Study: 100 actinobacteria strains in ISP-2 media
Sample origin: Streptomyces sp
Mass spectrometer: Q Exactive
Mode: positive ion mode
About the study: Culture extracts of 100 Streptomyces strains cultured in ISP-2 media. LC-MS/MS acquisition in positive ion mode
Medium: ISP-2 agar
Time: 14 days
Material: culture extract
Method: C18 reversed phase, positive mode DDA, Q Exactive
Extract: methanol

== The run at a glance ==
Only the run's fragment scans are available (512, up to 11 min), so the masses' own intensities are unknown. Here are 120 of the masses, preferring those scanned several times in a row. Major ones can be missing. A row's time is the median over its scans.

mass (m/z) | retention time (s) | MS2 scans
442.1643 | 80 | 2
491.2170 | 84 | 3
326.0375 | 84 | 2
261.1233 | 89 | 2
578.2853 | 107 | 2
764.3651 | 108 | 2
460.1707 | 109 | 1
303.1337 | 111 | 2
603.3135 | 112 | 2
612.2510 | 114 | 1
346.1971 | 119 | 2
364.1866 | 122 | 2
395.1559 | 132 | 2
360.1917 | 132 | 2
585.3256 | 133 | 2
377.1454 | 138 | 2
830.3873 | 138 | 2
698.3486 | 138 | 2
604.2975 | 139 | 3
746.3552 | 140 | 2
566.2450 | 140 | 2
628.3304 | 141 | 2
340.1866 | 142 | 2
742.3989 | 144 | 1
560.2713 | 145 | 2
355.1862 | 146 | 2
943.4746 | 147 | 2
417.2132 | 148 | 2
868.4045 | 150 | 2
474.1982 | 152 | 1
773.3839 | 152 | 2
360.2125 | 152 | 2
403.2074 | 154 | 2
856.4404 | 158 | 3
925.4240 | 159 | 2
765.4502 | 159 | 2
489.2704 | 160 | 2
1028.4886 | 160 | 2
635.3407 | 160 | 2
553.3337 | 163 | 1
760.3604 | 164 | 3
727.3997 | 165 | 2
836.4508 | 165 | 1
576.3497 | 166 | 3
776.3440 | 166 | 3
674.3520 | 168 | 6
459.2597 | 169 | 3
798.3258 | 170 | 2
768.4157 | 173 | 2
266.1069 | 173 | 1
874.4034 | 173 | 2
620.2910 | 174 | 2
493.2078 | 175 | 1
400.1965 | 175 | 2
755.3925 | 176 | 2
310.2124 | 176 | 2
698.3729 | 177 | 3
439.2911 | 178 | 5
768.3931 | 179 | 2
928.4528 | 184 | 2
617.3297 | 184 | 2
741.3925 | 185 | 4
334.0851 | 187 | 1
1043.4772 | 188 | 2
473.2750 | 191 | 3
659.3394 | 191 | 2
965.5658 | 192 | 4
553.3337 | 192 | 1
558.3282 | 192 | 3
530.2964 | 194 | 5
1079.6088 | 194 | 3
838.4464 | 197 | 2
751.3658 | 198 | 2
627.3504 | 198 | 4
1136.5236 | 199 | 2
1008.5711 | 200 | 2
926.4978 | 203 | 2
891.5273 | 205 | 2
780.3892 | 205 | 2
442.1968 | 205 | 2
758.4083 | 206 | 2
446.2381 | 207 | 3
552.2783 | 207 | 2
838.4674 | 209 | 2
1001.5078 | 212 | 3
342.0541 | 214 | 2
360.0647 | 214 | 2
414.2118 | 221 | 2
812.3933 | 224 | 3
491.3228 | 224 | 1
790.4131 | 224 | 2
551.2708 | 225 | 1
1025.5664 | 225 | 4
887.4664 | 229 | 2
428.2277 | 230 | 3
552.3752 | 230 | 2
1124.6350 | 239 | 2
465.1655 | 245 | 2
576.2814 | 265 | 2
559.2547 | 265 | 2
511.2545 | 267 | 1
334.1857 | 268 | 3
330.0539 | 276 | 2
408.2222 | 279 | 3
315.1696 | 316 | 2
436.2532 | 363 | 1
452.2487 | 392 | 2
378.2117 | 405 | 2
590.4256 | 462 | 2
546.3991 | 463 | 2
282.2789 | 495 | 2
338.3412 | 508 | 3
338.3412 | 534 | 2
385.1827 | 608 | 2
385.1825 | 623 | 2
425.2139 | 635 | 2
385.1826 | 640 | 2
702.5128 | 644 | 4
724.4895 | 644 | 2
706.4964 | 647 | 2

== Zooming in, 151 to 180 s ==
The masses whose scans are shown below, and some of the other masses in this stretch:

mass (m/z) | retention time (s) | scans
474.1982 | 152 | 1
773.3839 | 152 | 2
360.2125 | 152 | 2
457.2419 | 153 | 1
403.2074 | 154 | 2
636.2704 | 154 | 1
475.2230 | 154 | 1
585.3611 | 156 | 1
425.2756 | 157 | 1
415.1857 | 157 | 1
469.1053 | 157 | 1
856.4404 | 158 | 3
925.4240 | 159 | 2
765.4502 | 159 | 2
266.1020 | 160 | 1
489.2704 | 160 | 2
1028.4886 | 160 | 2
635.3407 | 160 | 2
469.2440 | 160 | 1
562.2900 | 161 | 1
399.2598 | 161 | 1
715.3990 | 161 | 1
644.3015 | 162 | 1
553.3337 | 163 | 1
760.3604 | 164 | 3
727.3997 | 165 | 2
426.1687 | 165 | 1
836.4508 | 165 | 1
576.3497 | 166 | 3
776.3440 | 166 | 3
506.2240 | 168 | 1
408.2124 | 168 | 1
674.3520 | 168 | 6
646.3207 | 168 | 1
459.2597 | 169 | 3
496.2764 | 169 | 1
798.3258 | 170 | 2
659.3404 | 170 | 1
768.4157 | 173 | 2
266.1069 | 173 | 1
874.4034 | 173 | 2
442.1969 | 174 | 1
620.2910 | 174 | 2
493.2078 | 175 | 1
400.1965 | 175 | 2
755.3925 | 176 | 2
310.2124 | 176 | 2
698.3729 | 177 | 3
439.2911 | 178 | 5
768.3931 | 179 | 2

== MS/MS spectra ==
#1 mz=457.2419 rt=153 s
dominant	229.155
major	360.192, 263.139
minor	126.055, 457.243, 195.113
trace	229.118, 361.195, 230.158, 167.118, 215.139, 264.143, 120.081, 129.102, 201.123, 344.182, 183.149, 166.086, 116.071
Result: Assigned product ions: 360.192 C19H26N3O4+, 263.139 C14H19N2O3+, 229.155 C11H21N2O3+, 229.118 C10H17N2O4+, 195.113 C10H15N2O2+, 126.055 C6H8NO2+. Likely formula C24H32N4O5 ([M+H]+, ion C24H33N4O5+). Likely class: Polypeptides.
Ranked candidates for C24H32N4O5 [M+H]+:
  O=C(O)C(Cc1ccccc1)NC(=O)C1CCCN1C(=O)C1CCCN1C(=O)C1CCCN1 (in silico), p=0.21
  not listed, p=0.79

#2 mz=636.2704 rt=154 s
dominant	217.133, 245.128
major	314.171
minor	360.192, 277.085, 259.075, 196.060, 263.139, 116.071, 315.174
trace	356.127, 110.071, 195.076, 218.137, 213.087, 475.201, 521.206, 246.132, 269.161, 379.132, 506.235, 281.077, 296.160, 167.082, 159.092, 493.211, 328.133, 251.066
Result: Fragments: 245.128 C14H17N2O2+, 217.133 C13H17N2O+. Likely formula C29H41N5O9S ([M+H]+, ion C29H42N5O9S+). Likely class: Polypeptides.
Ranked candidates for C29H41N5O9S [M+H]+:
  CS(=O)CCC(NC(=O)C(N)CCC(=O)O)C(=O)N1CCCC1C(=O)NC(Cc1ccccc1)C(=O)N1CCCC1C(=O)O (in silico), p=0.22
  not listed, p=0.78

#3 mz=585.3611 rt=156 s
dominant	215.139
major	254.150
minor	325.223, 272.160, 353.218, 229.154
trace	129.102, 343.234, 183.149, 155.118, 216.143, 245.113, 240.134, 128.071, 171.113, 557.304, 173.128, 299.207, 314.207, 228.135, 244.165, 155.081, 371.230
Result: Assigned ions: 254.150 C12H20N3O3+, 215.139 C10H19N2O3+. Likely formula C27H48N6O8 ([M+H]+, ion C27H49N6O8+). Likely class: Polypeptides.

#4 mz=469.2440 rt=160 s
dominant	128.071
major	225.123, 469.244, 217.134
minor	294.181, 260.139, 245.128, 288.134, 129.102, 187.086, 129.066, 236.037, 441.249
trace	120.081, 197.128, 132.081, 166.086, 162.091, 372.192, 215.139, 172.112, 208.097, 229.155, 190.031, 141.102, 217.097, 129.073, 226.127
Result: Assigned ions: 225.123 C11H17N2O3+, 217.134 C13H17N2O+, 128.071 C6H10NO2+. Likely formula C25H32N4O5 ([M+H]+, ion C25H33N4O5+).

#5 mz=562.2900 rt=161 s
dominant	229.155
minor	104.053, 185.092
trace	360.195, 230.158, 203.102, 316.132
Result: Assigned product ions: 360.195 C16H30N3O4S+, 229.155 C11H21N2O3+, 203.102 C8H15N2O4+, 185.092 C8H13N2O3+, 104.053 C4H10NS+. Likely formula C24H43N5O8S ([M+H]+, ion C24H44N5O8S+).

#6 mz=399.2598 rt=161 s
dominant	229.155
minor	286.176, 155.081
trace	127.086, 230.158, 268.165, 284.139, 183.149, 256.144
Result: Fragment formulas: 286.176 C13H24N3O4+, 229.155 C11H21N2O3+. Likely formula C19H34N4O5 ([M+H]+, ion C19H35N4O5+). Likely class: Polypeptides.
Ranked candidates for C19H34N4O5 [M+H]+:
  CC(C)CC(N)C(=O)NCC(=O)N1CCCC1C(=O)NC(CC(C)C)C(=O)O (in silico), p=0.04
  CCC(C)C(NC(=O)C1CCCN1C(=O)CNC(=O)C(N)CC(C)C)C(=O)O (in silico), p=0.03
  CCC(C)C(N)C(=O)NCC(=O)N1CCCC1C(=O)NC(CC(C)C)C(=O)O (in silico), p=0.03
  not listed, p=0.90

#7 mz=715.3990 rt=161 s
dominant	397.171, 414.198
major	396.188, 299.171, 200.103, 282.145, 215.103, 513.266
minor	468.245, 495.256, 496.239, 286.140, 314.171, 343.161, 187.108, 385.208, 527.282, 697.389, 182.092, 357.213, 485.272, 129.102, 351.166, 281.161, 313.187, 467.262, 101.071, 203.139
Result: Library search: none. No confident formula. Losses from the precursor: H2O to 697.389. Small ions: 101.071 C4H9N2O+.

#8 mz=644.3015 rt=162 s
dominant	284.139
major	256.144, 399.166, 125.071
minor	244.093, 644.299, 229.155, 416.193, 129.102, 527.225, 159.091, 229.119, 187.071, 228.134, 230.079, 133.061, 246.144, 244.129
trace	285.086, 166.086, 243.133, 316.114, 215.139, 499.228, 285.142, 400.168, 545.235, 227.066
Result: Fragments: 284.139 C16H18N3O2+, 256.144 C15H18N3O+. Likely formula C30H41N7O9 ([M+H]+, ion C30H42N7O9+). Likely class: Polypeptides.
Ranked candidates for C30H41N7O9 [M+H]+:
  CC(C)C(NC(=O)C(CCC(N)=O)NC(=O)C(CC(=O)O)NC(=O)C(Cc1c[nH]c2ccccc12)NC(=O)C1CCCN1)C(=O)O (in silico), p=0.21
  not listed, p=0.79

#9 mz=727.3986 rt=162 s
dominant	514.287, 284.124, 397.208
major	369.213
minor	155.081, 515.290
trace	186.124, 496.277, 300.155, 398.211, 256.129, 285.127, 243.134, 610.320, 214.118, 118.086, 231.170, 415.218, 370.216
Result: Assigned product ions: 514.287 C23H40N5O8+, 256.129 C11H18N3O4+, 186.124 C8H16N3O2+, 155.081 C7H11N2O2+. Likely formula C32H54N8O11 ([M+H]+, ion C32H55N8O11+). Likely class: Carboxylic acids and derivatives.
Ranked candidates for C32H54N8O11 [M+H]+:
  CCC(C)C(NC(=O)C(CCC(=O)O)NC(=O)CNC(=O)C1CCCN1C(=O)C(NC(=O)C(N)CC(N)=O)C(C)C)C(=O)NC(C(=O)O)C(C)C (in silico), p=0.08
  CC(C)CC(NC(=O)C(CCC(=O)O)NC(=O)CNC(=O)C1CCCN1C(=O)C(NC(=O)C(N)CC(N)=O)C(C)C)C(=O)NC(C(=O)O)C(C)C (in silico), p=0.03
  not listed, p=0.89

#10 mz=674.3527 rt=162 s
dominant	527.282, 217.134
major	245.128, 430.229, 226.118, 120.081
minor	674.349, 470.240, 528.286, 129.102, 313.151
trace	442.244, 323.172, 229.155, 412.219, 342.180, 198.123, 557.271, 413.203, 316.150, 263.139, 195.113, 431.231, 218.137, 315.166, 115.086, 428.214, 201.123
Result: Peaks explained: 527.282 C23H39N6O8+, 430.229 C18H32N5O7+, 245.128 C14H17N2O2+, 217.134 C13H17N2O+. Likely CC(C)C(NC(=O)C(CO)NC(=O)C(CCC(N)=O)NC(=O)C1CCCN1C(=O)C1CCCN1C(=O)C(N)Cc1ccccc1)C(=O)O or a close isomer (C32H47N7O9, [M+H]+). Likely class: Polypeptides.

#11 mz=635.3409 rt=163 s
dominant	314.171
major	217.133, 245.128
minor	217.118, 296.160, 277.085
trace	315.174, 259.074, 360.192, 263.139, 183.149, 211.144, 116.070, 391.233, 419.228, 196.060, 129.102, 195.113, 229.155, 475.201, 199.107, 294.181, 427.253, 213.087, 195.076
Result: Assigned ions: 314.171 C14H24N3O5+, 245.128 C14H17N2O2+, 217.133 C13H17N2O+. Likely formula C30H46N6O9 ([M+H]+, ion C30H47N6O9+).
Ranked candidates for C30H46N6O9 [M+H]+:
  CC(C)CC(NC(=O)C1CCCN1C(=O)C1CCC(=O)N1)C(=O)N1CCCC1C(=O)N1CCCC1C(=O)NC(C(=O)O)C(C)O (in silico), p=0.10
  CCC(C)C(NC(=O)C1CCCN1C(=O)C1CCC(=O)N1)C(=O)N1CCCC1C(=O)N1CCCC1C(=O)NC(C(=O)O)C(C)O (in silico), p=0.03
  not listed, p=0.87

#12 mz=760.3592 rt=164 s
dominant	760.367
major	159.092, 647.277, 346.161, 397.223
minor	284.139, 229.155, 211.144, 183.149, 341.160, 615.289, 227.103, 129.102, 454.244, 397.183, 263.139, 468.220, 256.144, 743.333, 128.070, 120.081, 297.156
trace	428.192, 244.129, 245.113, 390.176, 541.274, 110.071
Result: Likely formula C34H49N9O11 ([M+H]+, ion C34H50N9O11+). This scan alone may not settle the call.

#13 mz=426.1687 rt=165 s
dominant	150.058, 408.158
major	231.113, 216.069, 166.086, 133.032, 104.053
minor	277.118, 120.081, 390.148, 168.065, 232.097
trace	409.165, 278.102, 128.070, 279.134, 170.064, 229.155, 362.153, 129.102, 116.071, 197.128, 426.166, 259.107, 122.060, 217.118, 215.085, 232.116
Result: Fragments: 408.158 C19H26N3O5S+, 231.113 C13H15N2O2+, 216.069 C9H14NO3S+, 150.058 C5H12NO2S+. Likely formula C19H27N3O6S ([M+H]+, ion C19H28N3O6S+). Likely class: Carboxylic acids and derivatives.
Ranked candidates for C19H27N3O6S [M+H]+:
  CSCCC(NC(=O)CCC(N)C(=O)NC(Cc1ccccc1)C(=O)O)C(=O)O (in silico), p=0.21
  not listed, p=0.79

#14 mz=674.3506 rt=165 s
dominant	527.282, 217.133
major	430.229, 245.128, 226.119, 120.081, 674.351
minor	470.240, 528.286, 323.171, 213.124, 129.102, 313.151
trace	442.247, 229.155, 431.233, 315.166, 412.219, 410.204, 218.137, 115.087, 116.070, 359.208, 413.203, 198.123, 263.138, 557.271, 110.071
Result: Likely CC(C)C(NC(=O)C(CO)NC(=O)C(CCC(N)=O)NC(=O)C1CCCN1C(=O)C1CCCN1C(=O)C(N)Cc1ccccc1)C(=O)O or a close isomer (C32H47N7O9, [M+H]+).

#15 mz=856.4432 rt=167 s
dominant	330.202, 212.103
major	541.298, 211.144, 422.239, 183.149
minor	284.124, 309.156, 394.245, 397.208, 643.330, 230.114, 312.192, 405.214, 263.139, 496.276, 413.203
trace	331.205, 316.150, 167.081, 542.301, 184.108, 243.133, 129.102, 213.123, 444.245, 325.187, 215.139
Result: Likely formula C37H61N9O14 ([M+H]+, ion C37H62N9O14+). This scan alone may not settle the call.

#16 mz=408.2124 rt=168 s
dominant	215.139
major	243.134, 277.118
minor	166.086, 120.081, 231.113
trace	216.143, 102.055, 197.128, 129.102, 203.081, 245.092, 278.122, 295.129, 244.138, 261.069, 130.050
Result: Fragments: 277.118 C14H17N2O4+, 243.134 C11H19N2O4+, 215.139 C10H19N2O3+. Likely formula C20H29N3O6 ([M+H]+, ion C20H30N3O6+).

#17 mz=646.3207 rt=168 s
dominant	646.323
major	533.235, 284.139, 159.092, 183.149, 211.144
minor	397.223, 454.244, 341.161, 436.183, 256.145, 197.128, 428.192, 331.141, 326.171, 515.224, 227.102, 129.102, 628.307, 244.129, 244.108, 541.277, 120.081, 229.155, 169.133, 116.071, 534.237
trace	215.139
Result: Assigned ions: 533.235 C24H33N6O8+, 284.139 C16H18N3O2+. Likely formula C30H43N7O9 ([M+H]+, ion C30H44N7O9+). Likely class: Polypeptides.

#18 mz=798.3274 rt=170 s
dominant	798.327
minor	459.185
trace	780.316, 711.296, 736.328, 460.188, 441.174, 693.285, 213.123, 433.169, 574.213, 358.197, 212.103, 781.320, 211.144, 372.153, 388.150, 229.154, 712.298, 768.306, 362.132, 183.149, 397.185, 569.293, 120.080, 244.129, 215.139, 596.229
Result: Likely formula C35H49N7O13 ([M+Na]+, ion C35H49N7NaO13+). Likely class: Polypeptides. This ion alone may not settle the call.

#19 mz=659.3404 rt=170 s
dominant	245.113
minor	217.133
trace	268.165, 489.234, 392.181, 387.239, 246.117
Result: Assigned ions: 489.234 C24H33N4O7+, 392.181 C19H26N3O6+, 268.165 C13H22N3O3+, 217.133 C13H17N2O+. Likely CC(NC(=O)C(N)C(C)C)C(=O)N1CCCC1C(=O)NC(Cc1ccccc1)C(=O)N1CCCC1C(=O)NC(CCC(=O)O)C(=O)O or a close isomer (C32H46N6O9, [M+H]+). Likely class: Carboxylic acids and derivatives.

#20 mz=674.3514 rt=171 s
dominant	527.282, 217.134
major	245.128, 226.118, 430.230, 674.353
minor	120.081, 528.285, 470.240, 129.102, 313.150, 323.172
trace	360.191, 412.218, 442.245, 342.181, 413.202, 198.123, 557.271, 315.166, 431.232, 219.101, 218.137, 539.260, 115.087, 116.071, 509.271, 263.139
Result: Fragment formulas: 527.282 C23H39N6O8+, 217.134 C13H17N2O+. Likely CC(C)C(NC(=O)C(CO)NC(=O)C(CCC(N)=O)NC(=O)C1CCCN1C(=O)C1CCCN1C(=O)C(N)Cc1ccccc1)C(=O)O or a close isomer (C32H47N7O9, [M+H]+). Likely class: Polypeptides.

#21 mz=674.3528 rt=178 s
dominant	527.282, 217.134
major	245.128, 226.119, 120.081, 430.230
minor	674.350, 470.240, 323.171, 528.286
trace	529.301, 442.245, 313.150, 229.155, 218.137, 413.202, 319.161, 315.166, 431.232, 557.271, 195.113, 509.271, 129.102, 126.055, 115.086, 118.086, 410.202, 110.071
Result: Fragments: 527.282 C23H39N6O8+, 430.230 C18H32N5O7+, 245.128 C14H17N2O2+, 226.119 C10H16N3O3+, 217.134 C13H17N2O+, 120.081 C8H10N+. Likely CC(C)C(NC(=O)C(CO)NC(=O)C(CCC(N)=O)NC(=O)C1CCCN1C(=O)C1CCCN1C(=O)C(N)Cc1ccccc1)C(=O)O or a close isomer (C32H47N7O9, [M+H]+). Likely class: Polypeptides.

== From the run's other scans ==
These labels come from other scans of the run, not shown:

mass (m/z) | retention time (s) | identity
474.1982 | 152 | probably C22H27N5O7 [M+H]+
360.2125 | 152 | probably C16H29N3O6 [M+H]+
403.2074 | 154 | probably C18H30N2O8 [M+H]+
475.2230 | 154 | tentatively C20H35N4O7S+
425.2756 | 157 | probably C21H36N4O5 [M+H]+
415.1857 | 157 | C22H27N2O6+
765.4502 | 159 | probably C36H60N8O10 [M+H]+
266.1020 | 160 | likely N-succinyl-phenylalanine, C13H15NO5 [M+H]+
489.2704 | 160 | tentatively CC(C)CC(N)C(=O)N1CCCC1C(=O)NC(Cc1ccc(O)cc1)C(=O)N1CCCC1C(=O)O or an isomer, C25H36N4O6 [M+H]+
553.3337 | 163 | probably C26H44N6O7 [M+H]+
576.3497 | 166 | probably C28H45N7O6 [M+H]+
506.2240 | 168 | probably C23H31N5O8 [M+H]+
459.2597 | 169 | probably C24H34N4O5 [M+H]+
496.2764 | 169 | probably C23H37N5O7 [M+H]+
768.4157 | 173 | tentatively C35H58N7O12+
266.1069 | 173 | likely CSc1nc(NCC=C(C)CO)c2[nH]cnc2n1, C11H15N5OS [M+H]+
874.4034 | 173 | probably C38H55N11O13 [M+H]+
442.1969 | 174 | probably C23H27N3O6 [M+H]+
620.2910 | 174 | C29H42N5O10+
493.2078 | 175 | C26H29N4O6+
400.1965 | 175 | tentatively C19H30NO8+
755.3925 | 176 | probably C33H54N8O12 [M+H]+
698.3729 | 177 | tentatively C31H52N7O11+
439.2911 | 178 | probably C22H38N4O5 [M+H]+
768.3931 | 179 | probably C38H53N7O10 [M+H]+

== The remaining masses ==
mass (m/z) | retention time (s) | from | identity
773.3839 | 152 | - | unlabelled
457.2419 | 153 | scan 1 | probably C24H32N4O5 [M+H]+
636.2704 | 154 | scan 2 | probably C29H41N5O9S [M+H]+
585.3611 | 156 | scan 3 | probably C27H48N6O8 [M+H]+
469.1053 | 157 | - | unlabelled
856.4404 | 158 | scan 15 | probably C37H61N9O14 [M+H]+
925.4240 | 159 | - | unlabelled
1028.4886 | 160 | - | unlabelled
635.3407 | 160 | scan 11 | probably C30H46N6O9 [M+H]+
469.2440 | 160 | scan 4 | probably C25H32N4O5 [M+H]+
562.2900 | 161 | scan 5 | probably C24H43N5O8S [M+H]+
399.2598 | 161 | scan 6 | probably C19H34N4O5 [M+H]+
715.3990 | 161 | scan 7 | unlabelled
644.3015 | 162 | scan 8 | probably C30H41N7O9 [M+H]+
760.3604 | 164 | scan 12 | probably C34H49N9O11 [M+H]+
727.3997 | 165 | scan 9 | probably C32H54N8O11 [M+H]+
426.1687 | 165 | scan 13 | probably C19H27N3O6S [M+H]+
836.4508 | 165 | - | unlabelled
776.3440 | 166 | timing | probably [M+H]+ of the molecule that gives 798.3258 (C35H49N7O13)
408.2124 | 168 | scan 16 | probably C20H29N3O6 [M+H]+
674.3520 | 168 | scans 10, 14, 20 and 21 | likely CC(C)C(NC(=O)C(CO)NC(=O)C(CCC(N)=O)NC(=O)C1CCCN1C(=O)C1CCCN1C(=O)C(N)Cc1ccccc1)C(=O)O or an isomer, C32H47N7O9 [M+H]+
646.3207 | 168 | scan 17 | probably C30H43N7O9 [M+H]+
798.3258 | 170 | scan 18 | probably C35H49N7O13 [M+Na]+
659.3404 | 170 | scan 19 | likely CC(NC(=O)C(N)C(C)C)C(=O)N1CCCC1C(=O)NC(Cc1ccccc1)C(=O)N1CCCC1C(=O)NC(CCC(=O)O)C(=O)O or an isomer, C32H46N6O9 [M+H]+
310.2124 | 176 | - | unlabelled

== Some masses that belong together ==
- At 170 s, 2 masses probably come from one molecule, C35H49N7O13: 798.3258 [M+Na]+ and 776.3440 [M+H]+.